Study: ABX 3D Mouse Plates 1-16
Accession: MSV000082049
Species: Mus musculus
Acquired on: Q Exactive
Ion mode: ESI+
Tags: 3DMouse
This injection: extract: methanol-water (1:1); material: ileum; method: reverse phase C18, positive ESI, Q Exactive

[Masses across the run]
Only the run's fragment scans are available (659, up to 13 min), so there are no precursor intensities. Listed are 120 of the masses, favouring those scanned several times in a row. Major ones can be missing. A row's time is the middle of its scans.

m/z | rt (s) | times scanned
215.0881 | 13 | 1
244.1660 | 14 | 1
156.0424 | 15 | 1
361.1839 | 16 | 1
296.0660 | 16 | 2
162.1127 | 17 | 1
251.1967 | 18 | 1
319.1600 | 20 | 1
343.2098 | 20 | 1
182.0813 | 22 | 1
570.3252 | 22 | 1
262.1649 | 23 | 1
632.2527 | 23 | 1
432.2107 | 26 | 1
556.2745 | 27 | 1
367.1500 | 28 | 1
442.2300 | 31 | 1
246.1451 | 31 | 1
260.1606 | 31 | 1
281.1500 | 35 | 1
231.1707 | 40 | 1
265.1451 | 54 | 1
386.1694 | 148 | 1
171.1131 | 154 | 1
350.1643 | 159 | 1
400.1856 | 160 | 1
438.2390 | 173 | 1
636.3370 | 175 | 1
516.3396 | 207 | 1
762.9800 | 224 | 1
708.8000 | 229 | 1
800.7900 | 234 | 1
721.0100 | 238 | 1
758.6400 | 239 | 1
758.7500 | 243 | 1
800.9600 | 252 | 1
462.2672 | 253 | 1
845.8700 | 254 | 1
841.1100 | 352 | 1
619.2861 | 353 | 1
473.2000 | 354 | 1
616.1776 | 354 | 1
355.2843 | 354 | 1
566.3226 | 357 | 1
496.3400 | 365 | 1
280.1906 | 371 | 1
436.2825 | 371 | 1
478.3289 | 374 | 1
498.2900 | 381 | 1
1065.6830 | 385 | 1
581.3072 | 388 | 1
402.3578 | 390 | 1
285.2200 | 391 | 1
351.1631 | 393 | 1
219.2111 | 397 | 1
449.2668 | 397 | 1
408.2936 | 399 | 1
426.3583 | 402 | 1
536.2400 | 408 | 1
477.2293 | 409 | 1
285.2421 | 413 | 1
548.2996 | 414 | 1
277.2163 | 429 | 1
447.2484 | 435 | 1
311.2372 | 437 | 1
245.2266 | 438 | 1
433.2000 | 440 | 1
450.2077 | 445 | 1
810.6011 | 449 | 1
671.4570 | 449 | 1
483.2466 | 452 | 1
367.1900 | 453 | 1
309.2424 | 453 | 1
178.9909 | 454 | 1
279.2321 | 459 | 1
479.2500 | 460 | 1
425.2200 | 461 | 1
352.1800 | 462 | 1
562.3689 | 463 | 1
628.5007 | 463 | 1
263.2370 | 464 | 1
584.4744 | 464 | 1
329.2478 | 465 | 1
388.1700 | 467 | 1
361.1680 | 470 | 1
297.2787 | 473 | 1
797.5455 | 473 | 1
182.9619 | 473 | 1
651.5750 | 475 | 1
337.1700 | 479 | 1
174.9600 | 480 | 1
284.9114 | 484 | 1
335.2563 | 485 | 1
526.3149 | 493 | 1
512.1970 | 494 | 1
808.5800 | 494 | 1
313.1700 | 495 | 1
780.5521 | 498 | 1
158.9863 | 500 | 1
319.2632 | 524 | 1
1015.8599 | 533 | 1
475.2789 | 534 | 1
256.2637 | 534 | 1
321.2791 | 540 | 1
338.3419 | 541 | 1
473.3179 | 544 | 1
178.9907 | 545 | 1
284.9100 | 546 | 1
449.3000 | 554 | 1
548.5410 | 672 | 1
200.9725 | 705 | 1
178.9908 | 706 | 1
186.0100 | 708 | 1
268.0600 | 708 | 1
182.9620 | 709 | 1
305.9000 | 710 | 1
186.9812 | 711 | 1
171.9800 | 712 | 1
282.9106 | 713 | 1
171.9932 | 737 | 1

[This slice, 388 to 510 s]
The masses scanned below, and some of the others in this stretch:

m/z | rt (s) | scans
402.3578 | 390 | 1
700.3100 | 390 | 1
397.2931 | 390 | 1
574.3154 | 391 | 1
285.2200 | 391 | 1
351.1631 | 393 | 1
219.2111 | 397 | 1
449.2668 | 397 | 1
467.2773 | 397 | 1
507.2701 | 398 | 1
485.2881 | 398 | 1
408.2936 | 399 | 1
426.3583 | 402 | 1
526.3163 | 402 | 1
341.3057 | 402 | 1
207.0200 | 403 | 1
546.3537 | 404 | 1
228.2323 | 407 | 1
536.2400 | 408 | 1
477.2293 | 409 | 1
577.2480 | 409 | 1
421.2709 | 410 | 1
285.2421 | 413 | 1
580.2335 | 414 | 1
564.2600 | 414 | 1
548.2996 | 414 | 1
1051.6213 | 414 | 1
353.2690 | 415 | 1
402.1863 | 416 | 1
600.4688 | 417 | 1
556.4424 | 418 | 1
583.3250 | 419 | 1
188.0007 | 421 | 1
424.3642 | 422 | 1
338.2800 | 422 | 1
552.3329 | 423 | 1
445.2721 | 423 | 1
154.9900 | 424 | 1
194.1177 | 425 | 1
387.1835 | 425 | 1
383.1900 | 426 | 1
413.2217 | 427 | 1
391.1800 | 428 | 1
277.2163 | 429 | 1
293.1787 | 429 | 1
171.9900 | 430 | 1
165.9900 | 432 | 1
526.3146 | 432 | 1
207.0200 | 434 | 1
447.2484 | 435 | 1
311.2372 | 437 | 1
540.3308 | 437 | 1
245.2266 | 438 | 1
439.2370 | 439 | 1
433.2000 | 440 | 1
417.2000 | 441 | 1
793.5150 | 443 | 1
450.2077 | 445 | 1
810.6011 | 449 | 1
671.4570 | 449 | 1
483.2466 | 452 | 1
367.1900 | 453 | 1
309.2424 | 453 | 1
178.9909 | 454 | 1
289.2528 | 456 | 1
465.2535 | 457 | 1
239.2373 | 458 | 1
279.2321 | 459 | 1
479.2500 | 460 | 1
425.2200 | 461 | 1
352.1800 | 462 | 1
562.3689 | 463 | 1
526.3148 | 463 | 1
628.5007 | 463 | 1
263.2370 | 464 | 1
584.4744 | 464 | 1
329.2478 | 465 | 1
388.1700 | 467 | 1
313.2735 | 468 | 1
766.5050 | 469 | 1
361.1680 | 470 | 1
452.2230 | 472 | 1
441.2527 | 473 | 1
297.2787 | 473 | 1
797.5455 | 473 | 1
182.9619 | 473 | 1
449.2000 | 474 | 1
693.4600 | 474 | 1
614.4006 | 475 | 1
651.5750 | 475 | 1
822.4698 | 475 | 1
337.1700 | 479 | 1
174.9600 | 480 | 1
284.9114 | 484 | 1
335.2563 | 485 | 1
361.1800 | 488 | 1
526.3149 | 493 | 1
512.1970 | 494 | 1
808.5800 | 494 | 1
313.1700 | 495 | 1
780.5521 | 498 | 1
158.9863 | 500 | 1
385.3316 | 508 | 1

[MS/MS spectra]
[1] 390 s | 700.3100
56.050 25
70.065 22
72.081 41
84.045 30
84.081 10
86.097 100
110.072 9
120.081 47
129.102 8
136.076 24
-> By mass alone: 136.076 C8H10NO+, 129.102 C6H13N2O+, 120.081 C8H10N+, 86.097 C5H12N+, 84.081 C5H10N+, 84.045 C4H6NO+, 72.081 C4H10N+, 70.065 C4H8N+, 56.050 C3H6N+.

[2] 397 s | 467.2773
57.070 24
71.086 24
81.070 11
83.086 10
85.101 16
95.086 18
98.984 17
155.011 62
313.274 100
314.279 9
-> Ion formula probably C22H44O8P+. Likely class: Glycerophospholipids.
Assigned peaks:
- 57.070 C4H9+
- 71.086 C5H11+
- 81.070 C6H9+
- 83.086 C6H11+
- 85.101 C6H13+
- 95.086 C7H11+
- 98.984 H4O4P+
- 155.011 C3H8O5P+
- 313.274 C19H37O3+

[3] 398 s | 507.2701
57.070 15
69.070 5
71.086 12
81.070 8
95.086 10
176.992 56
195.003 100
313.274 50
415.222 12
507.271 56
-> Likely the lipid LPG 16:0 (C22H45O9P, [M+Na]+).
Assigned peaks:
- 57.070 C4H9+
- 69.070 C5H9+
- 71.086 C5H11+
- 81.070 C6H9+
- 95.086 C7H11+
- 176.992 C3H7NaO5P+
- 195.003 C3H9NaO6P+
- 313.274 C19H37O3+
- 415.222 C19H37NaO6P+ (loss of C3H8O3)
- 507.271 C22H45NaO9P+ precursor

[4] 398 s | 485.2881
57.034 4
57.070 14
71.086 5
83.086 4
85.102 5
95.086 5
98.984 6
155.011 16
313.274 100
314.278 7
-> Elutes with scan 3, and the two masses fit one molecule, C22H45O9P, as [M+Na]+ there and [M+H]+ here. Tentatively the lipid LPG 16:0 (C22H45O9P, [M+H]+).
Assigned peaks:
- 57.034 C3H5O+
- 57.070 C4H9+
- 71.086 C5H11+
- 83.086 C6H11+
- 85.102 C6H13+
- 95.086 C7H11+
- 98.984 H4O4P+
- 155.011 C3H8O5P+
- 313.274 C19H37O3+

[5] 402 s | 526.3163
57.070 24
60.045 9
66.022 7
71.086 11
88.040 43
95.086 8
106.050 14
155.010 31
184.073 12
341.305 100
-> Tentatively the lipid LPS 18:0 (C24H48NO9P, [M+H]+).
Assigned peaks:
- 57.070 C4H9+
- 60.045 C2H6NO+
- 71.086 C5H11+
- 88.040 C3H6NO2+
- 95.086 C7H11+
- 106.050 C3H8NO3+
- 155.010 C3H8O5P+
- 184.073 C5H15NO4P+
- 341.305 C21H41O3+

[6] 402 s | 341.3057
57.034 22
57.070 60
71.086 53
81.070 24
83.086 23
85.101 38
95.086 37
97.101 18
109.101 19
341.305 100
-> Likely the lipid MG 18:0 (C21H42O4, [M+H-H2O]+).
Assigned peaks:
- 57.034 C3H5O+
- 57.070 C4H9+
- 71.086 C5H11+
- 81.070 C6H9+
- 83.086 C6H11+
- 85.101 C6H13+
- 95.086 C7H11+
- 97.101 C7H13+
- 109.101 C8H13+
- 341.305 C21H41O3+ precursor

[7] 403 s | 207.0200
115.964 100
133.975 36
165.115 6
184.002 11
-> Reads as inorganic or metal-containing ion. This scan alone may not settle the call.

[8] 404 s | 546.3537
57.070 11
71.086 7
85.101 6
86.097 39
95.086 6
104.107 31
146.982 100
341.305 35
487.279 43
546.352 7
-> Likely formula C26H54NO7P ([M+Na]+, ion C26H54NNaO7P+). Likely class: Glycerophospholipids.
Assigned peaks:
- 57.070 C4H9+
- 71.086 C5H11+
- 85.101 C6H13+
- 86.097 C5H12N+
- 95.086 C7H11+
- 104.107 C5H14NO+
- 146.982 C2H5NaO4P+
- 341.305 C21H41O3+
- 487.279 C23H45NaO7P+ (loss of C3H9N)
- 546.352 C26H54NNaO7P+ precursor

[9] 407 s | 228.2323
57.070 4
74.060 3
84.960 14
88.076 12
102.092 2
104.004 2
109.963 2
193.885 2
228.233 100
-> Composition C14H30NO+; not identified further. Likely class: Fatty Acyls.
Assigned peaks:
- 57.070 C4H9+
- 74.060 C3H8NO+
- 88.076 C4H10NO+
- 102.092 C5H12NO+
- 228.233 C14H30NO+ precursor

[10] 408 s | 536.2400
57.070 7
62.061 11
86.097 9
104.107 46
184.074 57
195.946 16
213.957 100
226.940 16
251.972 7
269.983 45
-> By mass alone: 104.107 C5H14NO+, 86.097 C5H12N+, 62.061 C2H8NO+, 57.070 C4H9+.

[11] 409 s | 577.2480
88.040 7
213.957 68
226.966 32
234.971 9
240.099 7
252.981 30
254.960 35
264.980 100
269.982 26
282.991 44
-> By mass alone: 88.040 C3H6NO2+. Tentative formulas, best first: C30H41O9S+, score 0.13.

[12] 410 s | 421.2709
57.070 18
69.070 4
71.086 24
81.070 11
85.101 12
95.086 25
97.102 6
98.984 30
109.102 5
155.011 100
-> Ion formula probably C21H42O6P+. Likely class: Glycerophospholipids.
Chance of each structure for C21H41O6P [M+H]+:
- 0.41 CPA(18:0/0:0), CCCCCCCCCCCCCCCCCC(=O)OCC1COP(=O)(O)O1
- 0.59 something else
Assigned peaks:
- 57.070 C4H9+
- 69.070 C5H9+
- 71.086 C5H11+
- 81.070 C6H9+
- 85.101 C6H13+
- 95.086 C7H11+
- 97.102 C7H13+
- 98.984 H4O4P+
- 109.102 C8H13+
- 155.011 C3H8O5P+

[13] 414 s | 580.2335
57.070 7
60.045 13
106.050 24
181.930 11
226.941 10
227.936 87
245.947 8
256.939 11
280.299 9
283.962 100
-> By mass alone: 106.050 C3H8NO3+, 60.045 C2H6NO+, 57.070 C4H9+.

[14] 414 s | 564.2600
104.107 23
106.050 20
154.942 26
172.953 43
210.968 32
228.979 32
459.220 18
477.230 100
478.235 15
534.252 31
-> By mass alone: 106.050 C3H8NO3+, 104.107 C5H14NO+.

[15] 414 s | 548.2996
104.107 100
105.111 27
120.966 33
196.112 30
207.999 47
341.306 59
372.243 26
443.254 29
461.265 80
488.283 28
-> Tentatively the lipid LPS 18:0 (C24H48NO9P, [M+Na]+).
Assigned peaks:
- 104.107 C5H14NO+
- 196.112 C14H14N+
- 207.999 C3H8NNaO6P+
- 341.306 C21H41O3+
- 443.254 C21H41NaO6P+
- 461.265 C21H43NaO7P+ (loss of C3H5NO2)

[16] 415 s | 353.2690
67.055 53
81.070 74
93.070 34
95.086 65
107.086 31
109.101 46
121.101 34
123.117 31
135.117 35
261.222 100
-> Tentatively the lipid MG 18:3 (C21H36O4, [M+H]+).
Assigned peaks:
- 67.055 C5H7+
- 81.070 C6H9+
- 93.070 C7H9+
- 95.086 C7H11+
- 107.086 C8H11+
- 109.101 C8H13+
- 121.101 C9H13+
- 123.117 C9H15+
- 135.117 C10H15+
- 261.222 C18H29O+ (loss of C3H8O3)

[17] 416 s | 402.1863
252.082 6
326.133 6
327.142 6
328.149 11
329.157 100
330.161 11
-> Tentative formulas, best first: C21H28N3O3S+, score 0.08.

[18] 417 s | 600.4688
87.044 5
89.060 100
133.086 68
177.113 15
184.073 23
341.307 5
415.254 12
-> [M+NH4]+ of C30H62O10; probably Polidocanol, CCCCCCCCCCCCOCCOCCOCCOCCOCCOCCOCCOCCOCCO or a near isomer. Likely class: Organooxygen compounds.
Assigned peaks:
- 87.044 C4H7O2+
- 89.060 C4H9O2+
- 133.086 C6H13O3+
- 177.113 C8H17O4+
- 415.254 C18H39O10+

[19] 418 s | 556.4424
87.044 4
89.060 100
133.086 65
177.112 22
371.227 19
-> [M+NH4]+ of C28H58O9; probably Octaethylene glycol monododecyl ether, CCCCCCCCCCCCOCCOCCOCCOCCOCCOCCOCCOCCO or a near isomer. Likely class: Organooxygen compounds.
Assigned peaks:
- 87.044 C4H7O2+
- 89.060 C4H9O2+
- 133.086 C6H13O3+
- 177.112 C8H17O4+
- 371.227 C16H35O9+

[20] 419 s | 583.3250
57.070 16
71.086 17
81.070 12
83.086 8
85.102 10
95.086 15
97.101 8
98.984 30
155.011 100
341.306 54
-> Likely the lipid LPI 18:0 (C27H53O12P, [M+H-H2O]+).
Assigned peaks:
- 57.070 C4H9+
- 71.086 C5H11+
- 81.070 C6H9+
- 83.086 C6H11+
- 85.102 C6H13+
- 95.086 C7H11+
- 97.101 C7H13+
- 98.984 H4O4P+
- 155.011 C3H8O5P+
- 341.306 C21H41O3+

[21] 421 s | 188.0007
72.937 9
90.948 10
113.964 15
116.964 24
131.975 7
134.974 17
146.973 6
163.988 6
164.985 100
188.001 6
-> Reads as inorganic or metal-containing ion.

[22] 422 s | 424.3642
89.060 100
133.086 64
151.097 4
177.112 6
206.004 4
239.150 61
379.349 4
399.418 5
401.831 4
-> [M+NH4]+ of C22H46O6; probably Laureth-5, CCCCCCCCCCCCOCCOCCOCCOCCOCCO or a near isomer. Likely class: Organooxygen compounds.
Chance of each structure for C22H46O6 [M+NH4]+:
- 0.48 Laureth-5, CCCCCCCCCCCCOCCOCCOCCOCCOCCO
- 0.17 CCCCCCCCCCC(C)OCCOCCOCCOCCOCCO
- 0.09 CCCCCCCCCC(CC)OCCOCCOCCOCCOCCO
- 0.04 CCCCCCCC(CCCC)OCCOCCOCCOCCOCCO
- 0.22 something else
Assigned peaks:
- 151.097 C6H15O4+
- 239.150 C10H23O6+

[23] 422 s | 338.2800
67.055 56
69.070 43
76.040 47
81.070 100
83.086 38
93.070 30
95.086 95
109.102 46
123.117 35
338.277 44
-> Tentative formulas, best first: C19H36N3O2+, score 0.55. If C19H36N3O2+: assigned ions: 123.117 C9H15+, 109.102 C8H13+, 95.086 C7H11+, 93.070 C7H9+, 83.086 C6H11+, 81.070 C6H9+, 76.040 C2H6NO2+, 69.070 C5H9+, 67.055 C5H7+.

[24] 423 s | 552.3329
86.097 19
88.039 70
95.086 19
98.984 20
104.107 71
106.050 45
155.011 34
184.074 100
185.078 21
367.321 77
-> Tentatively the lipid LPS 20:1 (C26H50NO9P, [M+H]+).
Assigned peaks:
- 86.097 C5H12N+
- 88.039 C3H6NO2+
- 95.086 C7H11+
- 98.984 H4O4P+
- 104.107 C5H14NO+
- 106.050 C3H8NO3+
- 155.011 C3H8O5P+
- 184.074 C5H15NO4P+
- 367.321 C23H43O3+

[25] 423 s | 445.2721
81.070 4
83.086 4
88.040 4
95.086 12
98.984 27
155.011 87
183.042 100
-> Tentative formulas, best first: C23H42O6P+, score 0.77. If right, neutral C23H41O6P, [M+H]+. If C23H42O6P+: assigned ions: 183.042 C5H12O5P+, 155.011 C3H8O5P+, 98.984 H4O4P+, 95.086 C7H11+, 83.086 C6H11+, 81.070 C6H9+.

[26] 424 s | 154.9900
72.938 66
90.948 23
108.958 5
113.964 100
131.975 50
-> Reads as inorganic or metal-containing ion.

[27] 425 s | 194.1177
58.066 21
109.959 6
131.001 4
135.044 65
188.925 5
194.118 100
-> [M]+ of C11H16NO2; best candidate, uncertain: (4-carboxyphenyl)methyl-trimethylazanium, C[N+](C)(C)Cc1ccc(C(=O)O)cc1.
Chance of each structure for C11H16NO2 [M]+:
- 0.56 (4-carboxyphenyl)methyl-trimethylazanium, C[N+](C)(C)Cc1ccc(C(=O)O)cc1
- 0.06 (3-carboxyphenyl)methyl-trimethylazanium, C[N+](C)(C)Cc1cccc(C(=O)O)c1
- 0.38 something else
Assigned peaks:
- 58.066 C3H8N+
- 135.044 C8H7O2+ (loss of C3H9N)
- 194.118 C11H16NO2+ precursor

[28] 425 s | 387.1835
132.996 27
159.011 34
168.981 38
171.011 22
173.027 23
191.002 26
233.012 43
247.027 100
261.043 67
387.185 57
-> Tentative formulas, best first: C19H31O6S+, score 0.81. If C19H31O6S+: fragments: 261.043 C10H13O6S+, 247.027 C9H11O6S+, 233.012 C8H9O6S+, 191.002 C6H7O5S+, 173.027 C7H9O3S+, 171.011 C7H7O3S+, 168.981 C3H5O6S+, 159.011 C6H7O3S+, 132.996 C4H5O3S+.

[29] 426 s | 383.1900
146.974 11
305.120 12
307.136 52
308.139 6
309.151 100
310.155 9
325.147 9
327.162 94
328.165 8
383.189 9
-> Reads as iron adduct ion (FeC14H37N3O3S+).

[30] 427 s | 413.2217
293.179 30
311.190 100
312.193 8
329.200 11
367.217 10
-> Losses from the precursor: CH2O2 to 367.217. Tentative formulas, best first: C19H33N4O4S+, score 0.29.

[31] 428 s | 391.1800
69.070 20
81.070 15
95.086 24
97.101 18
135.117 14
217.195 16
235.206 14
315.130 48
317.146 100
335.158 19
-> By mass alone: 135.117 C10H15+, 97.101 C7H13+, 95.086 C7H11+, 81.070 C6H9+, 69.070 C5H9+. Tentative formulas, best first: C19H27N4O3S+, score 0.18.

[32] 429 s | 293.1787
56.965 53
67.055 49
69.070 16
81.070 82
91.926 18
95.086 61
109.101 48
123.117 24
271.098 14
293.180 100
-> By mass alone: 123.117 C9H15+, 109.101 C8H13+, 95.086 C7H11+, 81.070 C6H9+, 69.070 C5H9+, 67.055 C5H7+.

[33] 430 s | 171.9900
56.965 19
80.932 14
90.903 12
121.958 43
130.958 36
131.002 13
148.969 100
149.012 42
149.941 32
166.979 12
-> Reads as inorganic or metal-containing ion.

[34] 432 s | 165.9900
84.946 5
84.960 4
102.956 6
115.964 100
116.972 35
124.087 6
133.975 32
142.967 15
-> Reads as inorganic or metal-containing ion.

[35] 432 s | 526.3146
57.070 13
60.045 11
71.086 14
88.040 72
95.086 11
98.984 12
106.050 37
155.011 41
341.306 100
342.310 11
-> Tentatively the lipid LPS 18:0 (C24H48NO9P, [M+H]+).
Assigned peaks:
- 57.070 C4H9+
- 60.045 C2H6NO+
- 71.086 C5H11+
- 88.040 C3H6NO2+
- 95.086 C7H11+
- 98.984 H4O4P+
- 106.050 C3H8NO3+
- 155.011 C3H8O5P+
- 341.306 C21H41O3+

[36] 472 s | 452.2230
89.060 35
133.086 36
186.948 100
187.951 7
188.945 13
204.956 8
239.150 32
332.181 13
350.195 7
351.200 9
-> By mass alone: 133.086 C6H13O3+, 89.060 C4H9O2+.

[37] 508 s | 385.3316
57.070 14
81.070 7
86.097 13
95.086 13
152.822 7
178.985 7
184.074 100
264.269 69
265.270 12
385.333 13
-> By mass alone: 95.086 C7H11+, 86.097 C5H12N+, 81.070 C6H9+, 57.070 C4H9+.

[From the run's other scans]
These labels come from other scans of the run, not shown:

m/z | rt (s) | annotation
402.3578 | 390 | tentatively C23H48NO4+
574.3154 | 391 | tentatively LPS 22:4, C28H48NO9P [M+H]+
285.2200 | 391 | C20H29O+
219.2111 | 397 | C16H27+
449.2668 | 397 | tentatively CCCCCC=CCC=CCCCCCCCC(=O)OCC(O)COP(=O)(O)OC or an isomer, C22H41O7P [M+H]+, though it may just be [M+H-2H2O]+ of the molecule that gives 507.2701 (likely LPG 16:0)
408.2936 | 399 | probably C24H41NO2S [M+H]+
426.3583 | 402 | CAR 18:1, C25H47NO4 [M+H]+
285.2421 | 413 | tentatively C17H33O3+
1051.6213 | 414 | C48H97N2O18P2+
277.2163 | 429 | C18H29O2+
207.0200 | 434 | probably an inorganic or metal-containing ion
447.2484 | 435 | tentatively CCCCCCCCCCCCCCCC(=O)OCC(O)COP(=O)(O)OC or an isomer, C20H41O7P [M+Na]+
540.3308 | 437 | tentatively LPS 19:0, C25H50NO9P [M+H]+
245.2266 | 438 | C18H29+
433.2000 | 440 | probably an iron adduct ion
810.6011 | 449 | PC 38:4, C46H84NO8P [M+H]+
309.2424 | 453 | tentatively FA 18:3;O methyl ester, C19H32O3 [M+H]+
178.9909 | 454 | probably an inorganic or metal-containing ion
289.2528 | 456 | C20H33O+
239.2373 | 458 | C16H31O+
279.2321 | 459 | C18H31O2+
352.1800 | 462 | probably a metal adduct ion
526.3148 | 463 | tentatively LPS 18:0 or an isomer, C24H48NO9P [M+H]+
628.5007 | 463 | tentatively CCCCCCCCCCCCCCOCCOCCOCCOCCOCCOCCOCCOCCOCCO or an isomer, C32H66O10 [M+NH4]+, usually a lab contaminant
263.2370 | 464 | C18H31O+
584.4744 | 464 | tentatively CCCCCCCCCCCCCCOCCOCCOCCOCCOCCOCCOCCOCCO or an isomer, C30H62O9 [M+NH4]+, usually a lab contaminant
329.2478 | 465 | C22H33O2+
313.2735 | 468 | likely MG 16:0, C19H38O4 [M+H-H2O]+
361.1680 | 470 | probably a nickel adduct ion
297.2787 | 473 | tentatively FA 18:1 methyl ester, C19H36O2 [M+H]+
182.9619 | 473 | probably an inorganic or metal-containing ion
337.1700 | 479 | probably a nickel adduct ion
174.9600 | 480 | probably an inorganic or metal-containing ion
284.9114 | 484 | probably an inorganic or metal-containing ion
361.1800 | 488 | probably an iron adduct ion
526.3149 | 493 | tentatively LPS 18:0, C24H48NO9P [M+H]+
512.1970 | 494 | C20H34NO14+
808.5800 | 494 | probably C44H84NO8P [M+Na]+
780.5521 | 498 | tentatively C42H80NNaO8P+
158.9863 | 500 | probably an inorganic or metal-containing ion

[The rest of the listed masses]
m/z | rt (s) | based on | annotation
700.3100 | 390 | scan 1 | unknown
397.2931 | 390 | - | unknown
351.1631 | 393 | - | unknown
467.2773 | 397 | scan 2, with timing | probably [M+H-H2O]+ of the molecule that gives 507.2701 (likely LPG 16:0)
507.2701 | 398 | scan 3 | likely LPG 16:0, C22H45O9P [M+Na]+
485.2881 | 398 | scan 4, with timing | probably [M+H]+ of the molecule that gives 507.2701 (likely LPG 16:0)
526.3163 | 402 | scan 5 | tentatively LPS 18:0, C24H48NO9P [M+H]+
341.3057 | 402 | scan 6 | likely MG 18:0, C21H42O4 [M+H-H2O]+
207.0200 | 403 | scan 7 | probably an inorganic or metal-containing ion
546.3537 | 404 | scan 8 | probably C26H54NO7P [M+Na]+
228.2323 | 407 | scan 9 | C14H30NO+
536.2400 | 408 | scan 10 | unknown
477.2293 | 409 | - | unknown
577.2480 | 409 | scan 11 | unknown
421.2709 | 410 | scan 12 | tentatively C21H42O6P+
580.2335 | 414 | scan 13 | unknown
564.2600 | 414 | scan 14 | unknown
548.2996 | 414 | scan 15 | tentatively LPS 18:0, C24H48NO9P [M+Na]+
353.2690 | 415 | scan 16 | tentatively MG 18:3, C21H36O4 [M+H]+
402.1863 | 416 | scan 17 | unknown
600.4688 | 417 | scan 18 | likely Polidocanol or an isomer, C30H62O10 [M+NH4]+, usually a lab contaminant
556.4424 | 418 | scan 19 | likely Octaethylene glycol monododecyl ether or an isomer, C28H58O9 [M+NH4]+, usually a lab contaminant
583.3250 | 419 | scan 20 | likely LPI 18:0, C27H53O12P [M+H-H2O]+
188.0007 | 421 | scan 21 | probably an inorganic or metal-containing ion
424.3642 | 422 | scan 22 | likely Laureth-5 or an isomer, C22H46O6 [M+NH4]+, usually a lab contaminant
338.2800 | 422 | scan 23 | unknown
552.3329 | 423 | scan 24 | tentatively LPS 20:1, C26H50NO9P [M+H]+
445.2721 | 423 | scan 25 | unknown
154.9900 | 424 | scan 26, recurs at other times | probably an inorganic or metal-containing ion (perhaps background, or a peak's tail)
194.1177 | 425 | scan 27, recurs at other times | tentatively (4-carboxyphenyl)methyl-trimethylazanium, C11H16NO2 [M]+, usually a lab contaminant (perhaps background, or a peak's tail)
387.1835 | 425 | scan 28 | unknown
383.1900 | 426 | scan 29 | probably an iron adduct ion
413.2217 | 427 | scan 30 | unknown
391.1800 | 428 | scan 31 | unknown
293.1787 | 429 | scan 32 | unknown
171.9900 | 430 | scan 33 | probably an inorganic or metal-containing ion
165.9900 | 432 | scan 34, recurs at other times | probably an inorganic or metal-containing ion (perhaps background, or a peak's tail)
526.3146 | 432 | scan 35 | tentatively LPS 18:0, C24H48NO9P [M+H]+
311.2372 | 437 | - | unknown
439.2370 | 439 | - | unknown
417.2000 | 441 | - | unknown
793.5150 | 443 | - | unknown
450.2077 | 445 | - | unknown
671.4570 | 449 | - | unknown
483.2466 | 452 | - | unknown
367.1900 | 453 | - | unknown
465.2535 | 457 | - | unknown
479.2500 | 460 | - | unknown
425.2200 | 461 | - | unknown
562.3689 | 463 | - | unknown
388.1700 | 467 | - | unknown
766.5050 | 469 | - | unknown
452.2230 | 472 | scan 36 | unknown
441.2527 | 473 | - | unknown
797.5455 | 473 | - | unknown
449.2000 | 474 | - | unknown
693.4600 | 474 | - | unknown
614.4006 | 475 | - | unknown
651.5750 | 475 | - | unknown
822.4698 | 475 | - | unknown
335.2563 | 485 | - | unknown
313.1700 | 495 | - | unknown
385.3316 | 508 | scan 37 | unknown

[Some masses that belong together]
- At 398 s, 3 masses probably come from one molecule, likely LPG 16:0 (C22H45O9P): 507.2701 [M+Na]+, 485.2881 [M+H]+ and 467.2773 [M+H-H2O]+.